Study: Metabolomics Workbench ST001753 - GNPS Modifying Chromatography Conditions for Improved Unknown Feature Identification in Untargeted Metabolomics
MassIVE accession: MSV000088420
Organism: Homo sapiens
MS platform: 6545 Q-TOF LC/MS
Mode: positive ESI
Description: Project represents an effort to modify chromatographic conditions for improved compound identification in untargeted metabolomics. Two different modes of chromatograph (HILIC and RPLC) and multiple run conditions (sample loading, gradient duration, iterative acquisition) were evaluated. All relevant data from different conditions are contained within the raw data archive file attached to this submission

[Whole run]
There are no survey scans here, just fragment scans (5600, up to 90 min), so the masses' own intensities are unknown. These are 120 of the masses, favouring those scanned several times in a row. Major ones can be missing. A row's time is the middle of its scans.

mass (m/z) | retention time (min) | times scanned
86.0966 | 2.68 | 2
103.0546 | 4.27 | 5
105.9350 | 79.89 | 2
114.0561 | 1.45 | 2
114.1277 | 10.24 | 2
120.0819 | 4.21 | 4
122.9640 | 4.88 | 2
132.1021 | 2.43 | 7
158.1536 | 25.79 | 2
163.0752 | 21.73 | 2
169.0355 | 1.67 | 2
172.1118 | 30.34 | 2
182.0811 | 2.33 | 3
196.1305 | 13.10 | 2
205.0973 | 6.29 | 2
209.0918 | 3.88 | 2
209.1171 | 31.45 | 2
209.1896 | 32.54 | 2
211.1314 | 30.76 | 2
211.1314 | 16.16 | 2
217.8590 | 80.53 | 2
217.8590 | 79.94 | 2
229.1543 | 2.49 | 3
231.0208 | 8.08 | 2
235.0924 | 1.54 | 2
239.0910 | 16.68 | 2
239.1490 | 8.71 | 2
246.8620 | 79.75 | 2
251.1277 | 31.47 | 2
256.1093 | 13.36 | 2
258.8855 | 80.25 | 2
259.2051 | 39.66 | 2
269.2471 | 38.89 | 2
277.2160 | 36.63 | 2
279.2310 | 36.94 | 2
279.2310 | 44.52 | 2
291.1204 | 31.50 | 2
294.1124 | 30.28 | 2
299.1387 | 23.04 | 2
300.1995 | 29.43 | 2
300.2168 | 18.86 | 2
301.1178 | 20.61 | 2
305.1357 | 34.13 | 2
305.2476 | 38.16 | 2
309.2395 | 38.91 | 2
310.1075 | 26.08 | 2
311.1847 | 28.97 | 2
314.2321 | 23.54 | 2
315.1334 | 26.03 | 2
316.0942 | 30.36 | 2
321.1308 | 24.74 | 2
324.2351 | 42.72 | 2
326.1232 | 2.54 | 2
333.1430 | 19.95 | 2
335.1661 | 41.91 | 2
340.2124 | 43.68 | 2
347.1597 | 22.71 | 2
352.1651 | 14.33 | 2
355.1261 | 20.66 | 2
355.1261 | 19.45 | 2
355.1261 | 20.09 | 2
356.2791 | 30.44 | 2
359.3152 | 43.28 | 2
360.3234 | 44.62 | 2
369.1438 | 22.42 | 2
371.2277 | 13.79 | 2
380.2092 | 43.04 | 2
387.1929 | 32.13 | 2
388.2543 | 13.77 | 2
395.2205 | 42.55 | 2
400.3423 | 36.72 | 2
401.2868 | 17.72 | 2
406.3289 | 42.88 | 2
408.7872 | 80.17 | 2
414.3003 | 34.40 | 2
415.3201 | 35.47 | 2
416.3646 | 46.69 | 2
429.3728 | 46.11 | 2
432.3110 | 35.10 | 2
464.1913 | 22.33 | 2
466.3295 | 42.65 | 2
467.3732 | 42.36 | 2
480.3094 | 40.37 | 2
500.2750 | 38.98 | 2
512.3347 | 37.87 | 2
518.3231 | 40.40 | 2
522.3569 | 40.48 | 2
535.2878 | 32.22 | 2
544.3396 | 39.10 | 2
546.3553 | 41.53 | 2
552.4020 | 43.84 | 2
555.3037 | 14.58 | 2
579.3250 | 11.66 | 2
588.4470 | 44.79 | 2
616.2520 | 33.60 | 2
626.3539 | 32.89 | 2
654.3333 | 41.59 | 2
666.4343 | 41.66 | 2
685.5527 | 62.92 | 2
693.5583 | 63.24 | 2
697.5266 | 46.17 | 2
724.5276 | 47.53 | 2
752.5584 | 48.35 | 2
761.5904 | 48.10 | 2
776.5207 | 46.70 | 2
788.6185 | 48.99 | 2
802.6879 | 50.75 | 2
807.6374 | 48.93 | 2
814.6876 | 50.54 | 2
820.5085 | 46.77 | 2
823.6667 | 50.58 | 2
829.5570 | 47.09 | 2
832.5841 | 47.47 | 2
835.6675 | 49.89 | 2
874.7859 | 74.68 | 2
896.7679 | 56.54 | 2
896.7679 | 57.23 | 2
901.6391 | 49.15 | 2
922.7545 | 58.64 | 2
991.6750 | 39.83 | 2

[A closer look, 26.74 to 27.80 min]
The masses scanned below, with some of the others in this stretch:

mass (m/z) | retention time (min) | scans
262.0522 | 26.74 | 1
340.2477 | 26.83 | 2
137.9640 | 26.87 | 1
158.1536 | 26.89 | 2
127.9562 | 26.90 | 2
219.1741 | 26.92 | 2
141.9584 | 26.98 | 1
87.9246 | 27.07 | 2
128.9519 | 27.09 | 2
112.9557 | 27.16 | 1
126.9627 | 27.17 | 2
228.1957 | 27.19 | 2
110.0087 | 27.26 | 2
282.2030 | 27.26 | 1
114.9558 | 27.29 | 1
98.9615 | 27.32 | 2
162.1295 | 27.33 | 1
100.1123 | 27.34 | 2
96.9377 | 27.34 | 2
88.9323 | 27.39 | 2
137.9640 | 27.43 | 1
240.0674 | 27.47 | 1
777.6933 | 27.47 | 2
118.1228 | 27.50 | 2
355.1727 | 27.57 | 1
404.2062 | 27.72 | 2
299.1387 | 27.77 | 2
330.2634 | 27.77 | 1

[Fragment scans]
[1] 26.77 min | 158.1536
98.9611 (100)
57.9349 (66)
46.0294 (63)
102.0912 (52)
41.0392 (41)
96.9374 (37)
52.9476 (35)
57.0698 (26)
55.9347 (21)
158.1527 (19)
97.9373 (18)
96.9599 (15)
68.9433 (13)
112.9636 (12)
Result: C9H20NO+; most likely C9H19NO as [M+H]+. No structure assigned. Much of the strong signal is not assigned to this ion.

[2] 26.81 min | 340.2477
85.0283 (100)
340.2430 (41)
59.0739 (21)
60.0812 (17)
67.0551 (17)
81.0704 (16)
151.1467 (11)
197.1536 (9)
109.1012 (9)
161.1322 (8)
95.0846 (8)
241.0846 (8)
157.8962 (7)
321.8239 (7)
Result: Tentatively the lipid CAR 12:2 (C19H33NO4, [M+H]+).
Peaks: 197.1536: C12H21O2+ | 161.1322: C12H17+ | 151.1467: C11H19+ | 109.1012: C8H13+ | 95.0846: C7H11+ | 85.0283: C4H5O2+ | 81.0704: C6H9+ | 67.0551: C5H7+ | 60.0812: C3H10N+

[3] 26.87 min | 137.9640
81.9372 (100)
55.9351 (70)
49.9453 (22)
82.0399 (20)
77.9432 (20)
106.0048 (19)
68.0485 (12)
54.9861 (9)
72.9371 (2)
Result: Likely inorganic or metal-containing ion.

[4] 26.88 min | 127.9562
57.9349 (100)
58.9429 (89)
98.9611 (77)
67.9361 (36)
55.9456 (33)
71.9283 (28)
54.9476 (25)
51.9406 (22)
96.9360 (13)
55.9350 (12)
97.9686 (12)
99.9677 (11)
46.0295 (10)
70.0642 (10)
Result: Likely inorganic or metal-containing ion.

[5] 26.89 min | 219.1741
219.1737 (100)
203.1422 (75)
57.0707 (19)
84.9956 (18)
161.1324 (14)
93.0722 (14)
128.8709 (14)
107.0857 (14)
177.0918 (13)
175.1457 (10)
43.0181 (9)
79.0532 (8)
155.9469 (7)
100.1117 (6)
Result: Ion formula C15H23O+; adduct and structure open.
Peaks: 219.1737: C15H23O+ precursor | 203.1422: C14H19O+ (CH4 lost) | 161.1324: C12H17+ (C3H6O lost) | 107.0857: C8H11+ | 79.0532: C6H7+ | 57.0707: C4H9+ | 43.0181: C2H3O+

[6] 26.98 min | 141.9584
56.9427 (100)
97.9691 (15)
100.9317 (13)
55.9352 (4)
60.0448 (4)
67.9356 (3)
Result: Likely inorganic or metal-containing ion.

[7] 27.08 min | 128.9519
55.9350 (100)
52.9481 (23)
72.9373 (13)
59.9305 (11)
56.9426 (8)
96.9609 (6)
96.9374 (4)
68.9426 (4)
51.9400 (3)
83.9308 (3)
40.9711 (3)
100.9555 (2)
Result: Likely inorganic or metal-containing ion.

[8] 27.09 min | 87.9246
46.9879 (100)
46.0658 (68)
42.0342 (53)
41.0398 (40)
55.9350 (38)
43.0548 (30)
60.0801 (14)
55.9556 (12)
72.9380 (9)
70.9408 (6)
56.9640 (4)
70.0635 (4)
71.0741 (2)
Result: No confident match or formula.

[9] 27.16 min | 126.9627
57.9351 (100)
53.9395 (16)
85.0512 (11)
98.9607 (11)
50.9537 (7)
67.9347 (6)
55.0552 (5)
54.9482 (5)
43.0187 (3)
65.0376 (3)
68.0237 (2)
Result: Likely inorganic or metal-containing ion.

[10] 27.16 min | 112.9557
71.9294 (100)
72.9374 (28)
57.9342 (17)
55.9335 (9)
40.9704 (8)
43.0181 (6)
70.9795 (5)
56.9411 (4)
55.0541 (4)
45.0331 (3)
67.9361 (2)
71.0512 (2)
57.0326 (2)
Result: Likely inorganic or metal-containing ion.

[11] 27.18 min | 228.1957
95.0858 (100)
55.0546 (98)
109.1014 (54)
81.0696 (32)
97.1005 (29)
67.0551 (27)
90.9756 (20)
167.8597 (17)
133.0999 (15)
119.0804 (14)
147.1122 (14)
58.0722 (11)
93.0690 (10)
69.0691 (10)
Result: Ion formula C13H26NO2+; adduct and structure open.
Peaks: 133.0999: C10H13+ | 109.1014: C8H13+ | 97.1005: C7H13+ | 95.0858: C7H11+ | 93.0690: C7H9+ | 81.0696: C6H9+ | 69.0691: C5H9+ | 67.0551: C5H7+ | 55.0546: C4H7+

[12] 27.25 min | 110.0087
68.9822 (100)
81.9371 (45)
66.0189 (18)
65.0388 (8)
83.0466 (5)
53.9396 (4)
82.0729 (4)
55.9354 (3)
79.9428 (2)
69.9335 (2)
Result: Likely inorganic or metal-containing ion.

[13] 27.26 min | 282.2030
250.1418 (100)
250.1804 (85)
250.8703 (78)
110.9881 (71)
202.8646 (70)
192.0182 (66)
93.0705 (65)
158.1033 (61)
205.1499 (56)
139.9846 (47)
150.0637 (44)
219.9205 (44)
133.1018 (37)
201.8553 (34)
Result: No confident match or formula.

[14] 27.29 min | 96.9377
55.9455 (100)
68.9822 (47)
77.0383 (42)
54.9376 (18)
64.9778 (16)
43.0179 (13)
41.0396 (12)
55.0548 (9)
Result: Likely inorganic or metal-containing ion.

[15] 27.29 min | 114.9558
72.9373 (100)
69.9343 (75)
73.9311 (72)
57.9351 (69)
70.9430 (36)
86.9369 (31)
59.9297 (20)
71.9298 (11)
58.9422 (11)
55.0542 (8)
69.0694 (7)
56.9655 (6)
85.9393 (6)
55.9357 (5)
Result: Likely inorganic or metal-containing ion.

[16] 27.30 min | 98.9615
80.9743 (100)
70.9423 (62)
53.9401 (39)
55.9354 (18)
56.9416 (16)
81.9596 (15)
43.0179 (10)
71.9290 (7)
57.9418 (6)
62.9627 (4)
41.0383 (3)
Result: Likely inorganic or metal-containing ion.

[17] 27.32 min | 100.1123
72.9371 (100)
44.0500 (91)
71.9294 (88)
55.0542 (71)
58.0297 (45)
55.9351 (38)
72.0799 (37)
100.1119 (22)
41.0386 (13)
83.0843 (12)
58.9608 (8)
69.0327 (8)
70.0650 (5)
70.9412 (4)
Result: C6H14N+; most likely C6H13N as [M+H]+. No structure assigned.

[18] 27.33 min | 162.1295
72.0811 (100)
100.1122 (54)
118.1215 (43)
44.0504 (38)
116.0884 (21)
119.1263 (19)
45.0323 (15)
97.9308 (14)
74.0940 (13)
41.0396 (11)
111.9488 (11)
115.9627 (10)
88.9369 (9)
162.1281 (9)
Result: Neutral losses: C2H6O to 116.0884. Small ions: 100.1122 C6H14N+, 72.0811 C4H10N+, 44.0504 C2H6N+, 41.0396 C3H5+.

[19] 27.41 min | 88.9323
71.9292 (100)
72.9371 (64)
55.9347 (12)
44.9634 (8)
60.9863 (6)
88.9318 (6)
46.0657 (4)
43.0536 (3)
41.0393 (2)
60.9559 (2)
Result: Likely inorganic or metal-containing ion.

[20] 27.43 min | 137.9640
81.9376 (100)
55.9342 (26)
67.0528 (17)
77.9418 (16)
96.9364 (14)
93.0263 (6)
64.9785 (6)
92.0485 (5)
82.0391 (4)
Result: Likely inorganic or metal-containing ion.

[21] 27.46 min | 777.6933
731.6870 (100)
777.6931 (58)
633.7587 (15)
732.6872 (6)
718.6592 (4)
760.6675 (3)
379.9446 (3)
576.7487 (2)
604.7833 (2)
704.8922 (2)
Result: Ion formula C47H94NaO6+; adduct and structure open.
Peaks: 777.6931: C47H94NaO6+ precursor | 731.6870: C46H92NaO4+ (CH2O2 lost)

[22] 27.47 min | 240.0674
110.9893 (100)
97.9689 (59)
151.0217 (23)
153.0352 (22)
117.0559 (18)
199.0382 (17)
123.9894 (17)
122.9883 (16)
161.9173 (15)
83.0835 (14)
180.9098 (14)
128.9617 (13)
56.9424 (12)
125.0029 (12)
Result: Probably not a sample metabolite as such: iron adduct ion, FeC10H18NO2+. A better scan would help confirm this.

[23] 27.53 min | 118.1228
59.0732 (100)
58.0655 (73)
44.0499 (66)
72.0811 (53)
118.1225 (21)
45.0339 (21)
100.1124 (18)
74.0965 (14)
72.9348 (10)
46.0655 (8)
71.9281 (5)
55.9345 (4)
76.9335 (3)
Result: Likely N,N-Diethylethanolamine, CCN(CC)CCO (C6H15NO, [M+H]+). Likely class: Organonitrogen compounds.
Ranked candidates for C6H15NO [M+H]+: 0.80 N,N-Diethylethanolamine, CCN(CC)CCO | 0.20 none of these
Peaks: 118.1225: C6H16NO+ precursor | 100.1124: C6H14N+ (H2O lost) | 74.0965: C4H12N+ (C2H4O lost) | 72.0811: C4H10N+ (C2H6O lost) | 58.0655: C3H8N+ (C3H8O lost) | 46.0655: C2H8N+ (C4H8O lost) | 45.0339: C2H5O+ (C4H11N lost) | 44.0499: C2H6N+ (C4H10O lost)

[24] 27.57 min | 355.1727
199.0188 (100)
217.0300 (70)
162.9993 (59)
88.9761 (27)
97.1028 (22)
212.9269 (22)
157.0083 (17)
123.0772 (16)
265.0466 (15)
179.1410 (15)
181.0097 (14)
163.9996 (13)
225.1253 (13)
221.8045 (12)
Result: Tentative composition C16H28NaO7+. Much of the strong signal is not assigned to this ion.

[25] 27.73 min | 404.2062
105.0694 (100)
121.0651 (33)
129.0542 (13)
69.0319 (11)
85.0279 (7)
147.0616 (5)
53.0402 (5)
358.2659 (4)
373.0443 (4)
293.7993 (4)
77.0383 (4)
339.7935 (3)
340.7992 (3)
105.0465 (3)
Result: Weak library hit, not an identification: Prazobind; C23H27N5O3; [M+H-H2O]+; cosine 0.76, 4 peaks. Small ions: 105.0694 C8H9+.

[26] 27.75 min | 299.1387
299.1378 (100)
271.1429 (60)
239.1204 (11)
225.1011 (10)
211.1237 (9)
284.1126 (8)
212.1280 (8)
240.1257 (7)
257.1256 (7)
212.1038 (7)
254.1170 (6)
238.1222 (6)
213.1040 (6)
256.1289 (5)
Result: Tentative composition C17H19N2O3+.
Peaks: 299.1378: C17H19N2O3+ precursor | 271.1429: C16H19N2O2+ (CO lost) | 254.1170: C16H16NO2+ (CH3NO lost) | 238.1222: C16H16NO+ (CH3NO2 lost) | 225.1011: C14H13N2O+ (C3H6O2 lost) | 211.1237: C14H15N2+ (C3H4O3 lost)

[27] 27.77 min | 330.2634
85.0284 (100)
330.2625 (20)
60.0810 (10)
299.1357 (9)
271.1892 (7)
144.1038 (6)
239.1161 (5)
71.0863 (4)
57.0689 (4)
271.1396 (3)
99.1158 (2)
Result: Fragments are those of a acylcarnitine. Mass fits CAR 11:0, C18H35NO4, as [M+H]+.
Peaks: 330.2625: C18H36NO4+ precursor | 271.1892: C15H27O4+ (C3H9N lost) | 85.0284: C4H5O2+ | 71.0863: C5H11+ | 60.0810: C3H10N+

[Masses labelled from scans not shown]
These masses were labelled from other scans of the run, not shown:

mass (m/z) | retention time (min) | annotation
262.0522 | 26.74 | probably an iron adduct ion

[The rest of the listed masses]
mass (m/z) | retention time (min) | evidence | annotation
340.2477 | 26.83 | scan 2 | tentatively CAR 12:2, C19H33NO4 [M+H]+
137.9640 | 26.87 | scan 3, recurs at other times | probably an inorganic or metal-containing ion (perhaps background, or a peak's tail)
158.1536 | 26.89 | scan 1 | probably C9H19NO [M+H]+ (the spectrum may be mixed)
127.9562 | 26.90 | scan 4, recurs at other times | probably an inorganic or metal-containing ion (perhaps background, or a peak's tail)
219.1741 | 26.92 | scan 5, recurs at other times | C15H23O+ (perhaps background, or a peak's tail)
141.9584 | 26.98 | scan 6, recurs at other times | probably an inorganic or metal-containing ion (perhaps background, or a peak's tail)
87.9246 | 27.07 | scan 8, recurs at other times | unknown (perhaps background, or a peak's tail)
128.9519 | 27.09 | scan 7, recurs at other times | probably an inorganic or metal-containing ion (perhaps background, or a peak's tail)
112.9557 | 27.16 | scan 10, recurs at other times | probably an inorganic or metal-containing ion (perhaps background, or a peak's tail)
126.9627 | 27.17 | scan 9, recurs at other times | probably an inorganic or metal-containing ion (perhaps background, or a peak's tail)
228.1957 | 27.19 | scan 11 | C13H26NO2+
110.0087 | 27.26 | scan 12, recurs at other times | probably an inorganic or metal-containing ion (perhaps background, or a peak's tail)
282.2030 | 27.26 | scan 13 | unknown
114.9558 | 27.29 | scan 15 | probably an inorganic or metal-containing ion
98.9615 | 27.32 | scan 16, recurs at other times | probably an inorganic or metal-containing ion (perhaps background, or a peak's tail)
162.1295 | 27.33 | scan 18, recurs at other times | unknown (perhaps background, or a peak's tail)
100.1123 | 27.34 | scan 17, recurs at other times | probably C6H13N [M+H]+ (perhaps background, or a peak's tail)
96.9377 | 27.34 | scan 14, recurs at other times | probably an inorganic or metal-containing ion (perhaps background, or a peak's tail)
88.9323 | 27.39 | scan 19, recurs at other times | probably an inorganic or metal-containing ion (perhaps background, or a peak's tail)
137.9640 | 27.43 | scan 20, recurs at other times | probably an inorganic or metal-containing ion (perhaps background, or a peak's tail)
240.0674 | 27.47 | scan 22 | probably an iron adduct ion
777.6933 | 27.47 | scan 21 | C47H94NaO6+
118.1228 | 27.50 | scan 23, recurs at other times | likely N,N-Diethylethanolamine, C6H15NO [M+H]+, usually a lab contaminant (perhaps background, or a peak's tail)
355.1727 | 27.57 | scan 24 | tentatively C16H28NaO7+ (the spectrum may be mixed)
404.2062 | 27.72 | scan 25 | unknown
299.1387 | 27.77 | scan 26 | tentatively C17H19N2O3+
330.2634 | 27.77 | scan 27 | CAR 11:0, C18H35NO4 [M+H]+